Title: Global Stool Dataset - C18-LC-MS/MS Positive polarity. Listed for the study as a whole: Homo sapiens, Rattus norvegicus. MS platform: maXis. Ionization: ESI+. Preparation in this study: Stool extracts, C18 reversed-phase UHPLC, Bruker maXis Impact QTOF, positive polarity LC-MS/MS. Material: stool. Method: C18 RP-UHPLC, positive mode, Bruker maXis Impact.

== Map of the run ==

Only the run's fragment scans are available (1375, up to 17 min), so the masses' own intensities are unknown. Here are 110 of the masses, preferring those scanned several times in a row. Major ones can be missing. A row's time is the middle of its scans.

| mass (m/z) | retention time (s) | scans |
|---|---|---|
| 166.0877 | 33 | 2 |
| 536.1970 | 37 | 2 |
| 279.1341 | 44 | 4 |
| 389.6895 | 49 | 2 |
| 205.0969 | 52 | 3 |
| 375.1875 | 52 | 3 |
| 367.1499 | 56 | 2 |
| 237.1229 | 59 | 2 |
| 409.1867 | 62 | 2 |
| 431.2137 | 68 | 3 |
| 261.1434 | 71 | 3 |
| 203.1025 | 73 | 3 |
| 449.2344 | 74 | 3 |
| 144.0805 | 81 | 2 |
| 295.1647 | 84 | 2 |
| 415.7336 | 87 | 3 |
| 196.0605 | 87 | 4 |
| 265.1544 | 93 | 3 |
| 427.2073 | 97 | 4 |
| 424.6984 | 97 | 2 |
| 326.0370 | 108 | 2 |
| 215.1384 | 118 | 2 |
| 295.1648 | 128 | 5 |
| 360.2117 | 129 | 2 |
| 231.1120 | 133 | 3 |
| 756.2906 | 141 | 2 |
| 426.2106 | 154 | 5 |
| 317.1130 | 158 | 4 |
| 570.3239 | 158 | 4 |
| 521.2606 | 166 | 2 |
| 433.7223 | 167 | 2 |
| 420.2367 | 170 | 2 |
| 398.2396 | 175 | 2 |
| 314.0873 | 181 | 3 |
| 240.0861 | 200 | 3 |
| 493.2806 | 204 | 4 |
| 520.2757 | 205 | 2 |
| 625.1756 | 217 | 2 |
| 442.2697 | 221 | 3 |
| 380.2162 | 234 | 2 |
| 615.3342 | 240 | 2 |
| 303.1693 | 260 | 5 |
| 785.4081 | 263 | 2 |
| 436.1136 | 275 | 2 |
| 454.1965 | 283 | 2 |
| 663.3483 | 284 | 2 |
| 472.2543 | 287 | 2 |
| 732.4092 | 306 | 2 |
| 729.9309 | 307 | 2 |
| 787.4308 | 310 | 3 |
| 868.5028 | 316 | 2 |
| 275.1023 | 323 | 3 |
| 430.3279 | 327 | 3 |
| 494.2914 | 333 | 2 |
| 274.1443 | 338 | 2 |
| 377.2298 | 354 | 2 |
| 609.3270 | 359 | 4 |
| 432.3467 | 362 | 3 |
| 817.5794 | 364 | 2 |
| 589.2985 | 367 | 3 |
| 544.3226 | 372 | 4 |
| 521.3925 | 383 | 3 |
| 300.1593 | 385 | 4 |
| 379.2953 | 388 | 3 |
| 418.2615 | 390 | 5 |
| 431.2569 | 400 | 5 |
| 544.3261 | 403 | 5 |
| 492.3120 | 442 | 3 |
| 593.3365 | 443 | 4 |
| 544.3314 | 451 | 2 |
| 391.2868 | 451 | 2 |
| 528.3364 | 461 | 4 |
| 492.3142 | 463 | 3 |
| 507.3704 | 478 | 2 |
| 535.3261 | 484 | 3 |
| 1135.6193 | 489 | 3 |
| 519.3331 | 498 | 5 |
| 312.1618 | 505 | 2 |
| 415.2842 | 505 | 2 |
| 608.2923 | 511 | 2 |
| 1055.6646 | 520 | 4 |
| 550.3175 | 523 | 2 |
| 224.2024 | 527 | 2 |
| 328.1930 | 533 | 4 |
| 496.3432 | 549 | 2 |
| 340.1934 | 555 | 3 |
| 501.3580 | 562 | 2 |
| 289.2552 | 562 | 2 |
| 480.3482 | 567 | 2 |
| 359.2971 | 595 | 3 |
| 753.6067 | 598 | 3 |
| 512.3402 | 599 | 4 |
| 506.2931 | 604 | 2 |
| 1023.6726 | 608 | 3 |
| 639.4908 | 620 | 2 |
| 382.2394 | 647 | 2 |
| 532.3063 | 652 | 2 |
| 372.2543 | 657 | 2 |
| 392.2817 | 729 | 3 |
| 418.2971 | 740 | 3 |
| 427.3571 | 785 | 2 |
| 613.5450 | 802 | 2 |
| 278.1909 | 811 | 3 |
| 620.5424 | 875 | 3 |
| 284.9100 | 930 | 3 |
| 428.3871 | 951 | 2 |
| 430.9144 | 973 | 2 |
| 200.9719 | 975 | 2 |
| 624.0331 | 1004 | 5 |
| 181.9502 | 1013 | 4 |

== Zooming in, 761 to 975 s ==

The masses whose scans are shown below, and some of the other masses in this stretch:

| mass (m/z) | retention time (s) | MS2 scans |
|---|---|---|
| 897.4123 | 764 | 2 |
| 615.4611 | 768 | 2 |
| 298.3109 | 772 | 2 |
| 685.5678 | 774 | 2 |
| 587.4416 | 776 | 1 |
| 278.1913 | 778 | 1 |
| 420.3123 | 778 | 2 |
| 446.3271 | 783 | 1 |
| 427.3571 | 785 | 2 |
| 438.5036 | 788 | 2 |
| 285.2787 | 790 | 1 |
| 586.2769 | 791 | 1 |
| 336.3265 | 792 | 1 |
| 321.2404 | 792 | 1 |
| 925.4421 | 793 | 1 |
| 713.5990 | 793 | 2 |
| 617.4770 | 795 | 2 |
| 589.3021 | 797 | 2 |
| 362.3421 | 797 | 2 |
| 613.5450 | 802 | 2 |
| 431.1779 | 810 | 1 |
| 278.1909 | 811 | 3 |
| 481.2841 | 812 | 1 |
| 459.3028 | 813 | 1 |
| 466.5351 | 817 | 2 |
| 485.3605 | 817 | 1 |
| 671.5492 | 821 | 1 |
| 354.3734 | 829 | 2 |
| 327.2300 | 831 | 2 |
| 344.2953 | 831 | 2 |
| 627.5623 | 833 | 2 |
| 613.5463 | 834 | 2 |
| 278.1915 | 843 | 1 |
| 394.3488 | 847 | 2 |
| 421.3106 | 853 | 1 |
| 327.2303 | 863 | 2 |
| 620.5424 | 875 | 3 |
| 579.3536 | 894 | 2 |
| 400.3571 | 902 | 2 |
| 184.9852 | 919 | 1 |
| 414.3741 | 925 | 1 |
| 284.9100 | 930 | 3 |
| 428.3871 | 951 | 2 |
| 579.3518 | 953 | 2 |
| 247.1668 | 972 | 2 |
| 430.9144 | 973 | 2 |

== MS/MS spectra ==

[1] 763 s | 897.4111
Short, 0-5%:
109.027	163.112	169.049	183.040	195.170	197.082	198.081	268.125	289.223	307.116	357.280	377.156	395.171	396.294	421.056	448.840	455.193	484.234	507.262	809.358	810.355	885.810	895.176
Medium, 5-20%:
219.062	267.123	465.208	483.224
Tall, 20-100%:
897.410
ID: Ion C42H66NaO19+, likely [M+Na]+ of C42H66O19; structure open. Estimated probability 0.82. Class: Organooxygen compounds. A better scan would help confirm this.
Ranked candidates for C42H66O19 [M+Na]+:
  CC(=O)OC1C(OC(=O)C(C)C)C(COC(=O)C(C)C)OC1(COC(=O)C(C)C)OC1OC(COC(=O)C(C)C)C(OC(=O)C(C)C)C(OC(=O)C(C)C)C1OC(=O)C(C)C, p=8%
  CC(=O)OCC1OC(OC2OC(COC(=O)C(C)C)C(OC(=O)C(C)C)C(OC(=O)C(C)C)C2OC(=O)C(C)C)C(OC(=O)C(C)C)C(OC(=O)C(C)C)C1OC(=O)C(C)C, p=7%
  CC(=O)OC1C(COC(=O)C(C)C)OC(OC2OC(COC(=O)C(C)C)C(OC(=O)C(C)C)C(OC(=O)C(C)C)C2OC(=O)C(C)C)C(OC(=O)C(C)C)C1OC(=O)C(C)C, p=6%
  not listed, p=79%
Peaks:
  m/z 163.112 C11H15O+
  m/z 183.040 C10H8NaO2+
  m/z 197.082 C10H13O4+
  m/z 219.062 C10H12NaO4+
  m/z 897.410 precursor

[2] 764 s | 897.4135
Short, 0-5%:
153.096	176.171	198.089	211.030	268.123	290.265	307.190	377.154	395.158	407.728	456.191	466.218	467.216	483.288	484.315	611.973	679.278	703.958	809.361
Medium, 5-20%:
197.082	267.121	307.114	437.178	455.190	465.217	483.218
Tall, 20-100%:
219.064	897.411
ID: Ion C42H66NaO19+, likely [M+Na]+ of C42H66O19; structure open. Estimated probability 0.82. Class: Organooxygen compounds. A better scan would help confirm this.
Ranked candidates for C42H66O19 [M+Na]+:
  CC(=O)OC1C(OC(=O)C(C)C)C(COC(=O)C(C)C)OC1(COC(=O)C(C)C)OC1OC(COC(=O)C(C)C)C(OC(=O)C(C)C)C(OC(=O)C(C)C)C1OC(=O)C(C)C, p=8%
  CC(=O)OCC1OC(OC2OC(COC(=O)C(C)C)C(OC(=O)C(C)C)C(OC(=O)C(C)C)C2OC(=O)C(C)C)C(OC(=O)C(C)C)C(OC(=O)C(C)C)C1OC(=O)C(C)C, p=7%
  CC(=O)OC1C(COC(=O)C(C)C)OC(OC2OC(COC(=O)C(C)C)C(OC(=O)C(C)C)C(OC(=O)C(C)C)C2OC(=O)C(C)C)C(OC(=O)C(C)C)C1OC(=O)C(C)C, p=6%
  not listed, p=79%
Peaks:
  m/z 197.082 C10H13O4+
  m/z 897.411 precursor

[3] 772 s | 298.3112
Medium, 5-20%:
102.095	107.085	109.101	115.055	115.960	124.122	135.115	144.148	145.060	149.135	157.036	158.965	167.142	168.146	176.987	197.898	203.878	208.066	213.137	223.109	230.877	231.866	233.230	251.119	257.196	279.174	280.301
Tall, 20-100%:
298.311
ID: Tentative composition C19H40NO+. A better scan would help confirm this.

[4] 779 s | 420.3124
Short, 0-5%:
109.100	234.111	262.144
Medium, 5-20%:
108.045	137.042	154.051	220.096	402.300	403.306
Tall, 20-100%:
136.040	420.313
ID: Ion formula C25H42NO4+; adduct and structure open. Estimated probability 1.00. Class: Benzene and substituted derivatives.
Peaks:
  m/z 108.045 C6H6NO+
  m/z 109.100 C8H13+
  m/z 136.040 C7H6NO2+
  m/z 154.051 C7H8NO3+
  m/z 220.096 C12H14NO3+
  m/z 234.111 C13H16NO3+ (C12H26O lost)
  m/z 262.144 C15H20NO3+ (C10H22O lost)
  m/z 402.300 C25H40NO3+ (H2O lost)
  m/z 420.313 precursor

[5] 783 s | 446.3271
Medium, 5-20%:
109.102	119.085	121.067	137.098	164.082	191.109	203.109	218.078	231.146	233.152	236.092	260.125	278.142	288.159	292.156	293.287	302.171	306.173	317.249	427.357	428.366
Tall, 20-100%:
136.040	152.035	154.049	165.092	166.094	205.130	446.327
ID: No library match. Tentative formulas, best first: C27H44NO4+ 0.47. By mass alone: 109.102 C8H13+.

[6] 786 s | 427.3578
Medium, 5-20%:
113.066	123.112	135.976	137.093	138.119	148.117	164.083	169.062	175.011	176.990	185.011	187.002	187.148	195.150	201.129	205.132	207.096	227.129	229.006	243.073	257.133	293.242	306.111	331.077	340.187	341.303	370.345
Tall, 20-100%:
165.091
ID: Tentative composition C29H47O2+. A better scan would help confirm this. Much of the strong signal is not assigned to this ion.

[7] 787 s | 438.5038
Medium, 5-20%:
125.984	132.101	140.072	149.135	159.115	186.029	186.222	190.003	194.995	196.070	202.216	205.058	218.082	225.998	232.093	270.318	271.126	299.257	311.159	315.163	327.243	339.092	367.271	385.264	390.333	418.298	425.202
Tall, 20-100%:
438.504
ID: Tentative composition C30H64N+. A better scan would help confirm this.

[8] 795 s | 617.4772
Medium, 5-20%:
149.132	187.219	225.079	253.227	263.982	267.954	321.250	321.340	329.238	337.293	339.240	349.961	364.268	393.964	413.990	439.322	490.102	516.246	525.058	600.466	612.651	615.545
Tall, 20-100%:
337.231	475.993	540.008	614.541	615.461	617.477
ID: Tentative composition C36H66NaO6+. A better scan would help confirm this. Much of the strong signal is not assigned to this ion.

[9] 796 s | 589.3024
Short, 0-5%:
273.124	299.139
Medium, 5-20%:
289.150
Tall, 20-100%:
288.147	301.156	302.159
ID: Ion C33H41N4O6+, likely [M+H]+ of C33H40N4O6; structure open. Estimated probability 0.77. Class: Tetrapyrroles and derivatives.
Ranked candidates for C33H40N4O6 [M+H]+:
  CCC1=C(C)C(=Cc2[nH]c(Cc3[nH]c(C=C4NC(=O)C(CC)=C4C)c(C)c3CCC(=O)O)c(CCC(=O)O)c2C)NC1=O, p=25%
  CCC1=C(C)C(=Cc2[nH]c(Cc3[nH]c(C=C4NC(=O)C(C)=C4CC)c(C)c3CCC(=O)O)c(CCC(=O)O)c2C)NC1=O, p=20%
  CCC1=C(C)C(=O)N=C1Cc1[nH]c(Cc2[nH]c(CC3=NC(=O)C(C)=C3CC)c(C)c2CCC(=O)O)c(CCC(=O)O)c1C, p=6%
  CCC1=C(C)C(=O)NC1=Cc1[nH]c(Cc2[nH]c(CC3=NC(=O)C(C)=C3CC)c(CCC(=O)O)c2C)c(C)c1CCC(=O)O, p=4%
  not listed, p=45%
Peaks:
  m/z 273.124 C15H17N2O3+
  m/z 288.147 C13H22NO6+
  m/z 301.156 C17H21N2O3+

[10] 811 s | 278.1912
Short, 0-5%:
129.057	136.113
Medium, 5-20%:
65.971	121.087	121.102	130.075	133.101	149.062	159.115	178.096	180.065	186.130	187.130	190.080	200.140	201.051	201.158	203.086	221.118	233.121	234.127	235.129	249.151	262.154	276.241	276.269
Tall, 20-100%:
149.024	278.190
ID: Tentative composition C20H24N+. A better scan would help confirm this. Much of the strong signal is not assigned to this ion.

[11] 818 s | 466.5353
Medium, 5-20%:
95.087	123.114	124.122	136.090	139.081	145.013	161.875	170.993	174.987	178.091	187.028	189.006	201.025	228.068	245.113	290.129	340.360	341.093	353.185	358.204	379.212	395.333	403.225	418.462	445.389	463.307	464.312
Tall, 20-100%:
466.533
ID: Tentative composition C32H68N+. A better scan would help confirm this.

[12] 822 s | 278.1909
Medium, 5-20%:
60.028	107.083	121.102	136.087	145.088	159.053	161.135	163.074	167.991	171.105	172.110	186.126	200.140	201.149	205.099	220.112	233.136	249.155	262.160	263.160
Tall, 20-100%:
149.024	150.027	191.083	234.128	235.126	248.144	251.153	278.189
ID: Ion formula C20H24N+; adduct and structure open. A better scan would help confirm this. Much of the strong signal is not assigned to this ion.

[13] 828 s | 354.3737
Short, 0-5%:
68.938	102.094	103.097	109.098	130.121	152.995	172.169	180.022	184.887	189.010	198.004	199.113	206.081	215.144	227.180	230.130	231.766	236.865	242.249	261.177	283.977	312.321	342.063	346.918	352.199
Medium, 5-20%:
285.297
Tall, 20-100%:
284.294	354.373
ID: [M+H]+ of C23H47NO; a weak lead is N-undecyldodecanamide, CCCCCCCCCCCNC(=O)CCCCCCCCCCC or something close to it. Estimated probability 0.50.
Peaks:
  m/z 172.169 C10H22NO+ (C13H26 lost)
  m/z 242.249 C15H32NO+ (C8H16 lost)
  m/z 284.294 C18H38NO+ (C5H10 lost)
  m/z 354.373 precursor

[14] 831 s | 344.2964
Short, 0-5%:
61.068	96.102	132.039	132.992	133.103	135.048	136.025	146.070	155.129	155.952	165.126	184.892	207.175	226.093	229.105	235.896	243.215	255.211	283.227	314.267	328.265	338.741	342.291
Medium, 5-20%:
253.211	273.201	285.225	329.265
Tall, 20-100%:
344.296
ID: Tentative composition C23H38NO+. A better scan would help confirm this.

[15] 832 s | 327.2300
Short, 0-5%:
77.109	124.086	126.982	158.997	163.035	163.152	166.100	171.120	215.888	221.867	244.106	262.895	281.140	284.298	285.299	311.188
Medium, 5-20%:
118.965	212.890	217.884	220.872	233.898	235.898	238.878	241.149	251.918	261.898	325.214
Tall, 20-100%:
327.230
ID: Tentative composition C20H32NaO2+. Another ion of the same compound would help confirm this.

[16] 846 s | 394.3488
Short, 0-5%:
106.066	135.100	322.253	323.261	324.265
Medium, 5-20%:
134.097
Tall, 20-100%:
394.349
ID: Likely DODPA, CC(C)(C)CC(C)(C)c1ccc(Nc2ccc(C(C)(C)CC(C)(C)C)cc2)cc1 (C28H43N, [M+H]+). Estimated probability 0.71. Class: Benzene and substituted derivatives.
Ranked candidates for C28H43N [M+H]+:
  DODPA, CC(C)(C)CC(C)(C)c1ccc(Nc2ccc(C(C)(C)CC(C)(C)C)cc2)cc1, p=71%
  CCCCCC(C)(C)c1ccc(Nc2ccc(C(C)(C)CCCCC)cc2)cc1, p=12%
  CCC(C)(C)C(C)(C)c1ccc(Nc2ccc(C(C)(C)C(C)(C)CC)cc2)cc1, p=4%
  not listed, p=13%
Peaks:
  m/z 106.066 C7H8N+
  m/z 134.097 C9H12N+
  m/z 322.253 C23H32N+ (*C(C)(C)c1ccc(Nc2ccc(C(C)(C)CC(C)(C)C)cc2)cc1)
  m/z 394.349 precursor

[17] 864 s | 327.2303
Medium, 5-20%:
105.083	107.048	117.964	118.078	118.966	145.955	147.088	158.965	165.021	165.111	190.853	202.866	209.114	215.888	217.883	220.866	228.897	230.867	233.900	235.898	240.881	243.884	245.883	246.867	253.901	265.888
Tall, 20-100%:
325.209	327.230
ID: Tentative composition C22H31O2+. A better scan would help confirm this.

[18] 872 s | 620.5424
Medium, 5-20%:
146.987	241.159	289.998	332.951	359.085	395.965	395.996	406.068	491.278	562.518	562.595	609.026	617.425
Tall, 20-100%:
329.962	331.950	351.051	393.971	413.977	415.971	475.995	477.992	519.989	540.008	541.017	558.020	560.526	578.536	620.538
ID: Likely inorganic or metal-containing ion. A better scan would help confirm this. Estimated probability 0.78.

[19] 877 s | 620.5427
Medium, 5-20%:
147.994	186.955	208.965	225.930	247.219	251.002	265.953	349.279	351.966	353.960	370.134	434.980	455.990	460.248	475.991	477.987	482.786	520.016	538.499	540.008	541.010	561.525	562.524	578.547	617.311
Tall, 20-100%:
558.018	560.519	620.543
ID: Likely inorganic or metal-containing ion. A better scan would help confirm this. Estimated probability 0.78.

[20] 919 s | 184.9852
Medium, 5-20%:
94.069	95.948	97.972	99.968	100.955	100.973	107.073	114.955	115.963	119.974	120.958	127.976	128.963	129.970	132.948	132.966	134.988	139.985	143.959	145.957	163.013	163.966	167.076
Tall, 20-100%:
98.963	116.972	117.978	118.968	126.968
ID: Likely inorganic or metal-containing ion. Estimated probability 0.80.

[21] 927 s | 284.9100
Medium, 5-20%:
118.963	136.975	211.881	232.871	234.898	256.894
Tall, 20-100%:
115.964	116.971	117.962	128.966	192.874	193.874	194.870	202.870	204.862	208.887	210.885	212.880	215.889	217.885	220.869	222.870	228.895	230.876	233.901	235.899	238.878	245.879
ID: Likely inorganic or metal-containing ion. Estimated probability 0.80.

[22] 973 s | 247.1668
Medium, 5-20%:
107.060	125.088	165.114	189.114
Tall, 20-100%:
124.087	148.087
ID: Tentative composition C12H19N6+. Estimated probability 0.74.
Peaks:
  m/z 107.060 C6H7N2+ (C6H12N4 lost)
  m/z 124.087 C6H10N3+ (C6H9N3 lost)
  m/z 148.087 C8H10N3+ (C4H9N3 lost)
  m/z 165.114 C8H13N4+ (C4H6N2 lost)
  m/z 189.114 C10H13N4+ (C2H6N2 lost)

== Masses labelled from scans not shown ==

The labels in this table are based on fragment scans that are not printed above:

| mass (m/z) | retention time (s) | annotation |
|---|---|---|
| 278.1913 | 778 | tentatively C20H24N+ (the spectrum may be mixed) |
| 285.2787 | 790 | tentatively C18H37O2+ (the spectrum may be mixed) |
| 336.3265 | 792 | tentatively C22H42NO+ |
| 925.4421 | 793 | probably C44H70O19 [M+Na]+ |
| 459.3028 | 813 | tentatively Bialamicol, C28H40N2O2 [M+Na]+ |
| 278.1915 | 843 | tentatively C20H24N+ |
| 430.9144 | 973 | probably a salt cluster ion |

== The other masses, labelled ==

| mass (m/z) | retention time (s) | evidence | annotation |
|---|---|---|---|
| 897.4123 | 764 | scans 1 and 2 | probably C42H66O19 [M+Na]+ |
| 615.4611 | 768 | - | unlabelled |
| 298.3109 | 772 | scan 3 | tentatively C19H40NO+ |
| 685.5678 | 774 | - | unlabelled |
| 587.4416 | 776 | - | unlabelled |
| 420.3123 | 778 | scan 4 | C25H42NO4+ |
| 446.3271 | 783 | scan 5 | unlabelled |
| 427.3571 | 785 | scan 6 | tentatively C29H47O2+ (the spectrum may be mixed) |
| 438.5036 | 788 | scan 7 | tentatively C30H64N+ |
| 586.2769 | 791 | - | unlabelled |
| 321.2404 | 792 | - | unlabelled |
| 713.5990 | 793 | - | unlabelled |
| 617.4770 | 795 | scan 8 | tentatively C36H66NaO6+ (the spectrum may be mixed) |
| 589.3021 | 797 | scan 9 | probably C33H40N4O6 [M+H]+ |
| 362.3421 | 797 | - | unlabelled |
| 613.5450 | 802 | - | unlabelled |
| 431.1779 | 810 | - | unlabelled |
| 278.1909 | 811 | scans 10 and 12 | tentatively C20H24N+ (the spectrum may be mixed) |
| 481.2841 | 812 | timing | probably [M+2Na-H]+ of the molecule that gives 459.3028 (tentatively Bialamicol) |
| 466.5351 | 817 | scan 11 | tentatively C32H68N+ |
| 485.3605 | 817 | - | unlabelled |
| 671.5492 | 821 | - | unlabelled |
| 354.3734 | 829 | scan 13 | tentatively N-undecyldodecanamide or an isomer, C23H47NO [M+H]+ |
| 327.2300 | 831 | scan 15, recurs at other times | tentatively C20H32NaO2+ (perhaps background, or a peak's tail) |
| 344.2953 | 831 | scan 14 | tentatively C23H38NO+ |
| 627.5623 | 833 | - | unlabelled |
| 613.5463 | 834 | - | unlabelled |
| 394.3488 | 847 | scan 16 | likely DODPA, C28H43N [M+H]+, usually a lab contaminant |
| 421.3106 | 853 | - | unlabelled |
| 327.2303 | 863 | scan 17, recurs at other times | tentatively C22H31O2+ (perhaps background, or a peak's tail) |
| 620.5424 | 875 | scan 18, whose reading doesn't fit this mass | unlabelled |
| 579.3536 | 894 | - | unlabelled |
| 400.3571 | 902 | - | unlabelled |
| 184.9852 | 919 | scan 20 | probably an inorganic or metal-containing ion |
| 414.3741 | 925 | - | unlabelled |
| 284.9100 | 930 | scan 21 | probably an inorganic or metal-containing ion |
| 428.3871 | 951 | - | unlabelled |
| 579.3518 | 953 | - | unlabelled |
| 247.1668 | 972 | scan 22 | tentatively C12H19N6+ |

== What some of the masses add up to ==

- At 813 s, 2 masses probably come from one molecule, tentatively Bialamicol (C28H40N2O2): 459.3028 [M+Na]+ and 481.2841 [M+2Na-H]+.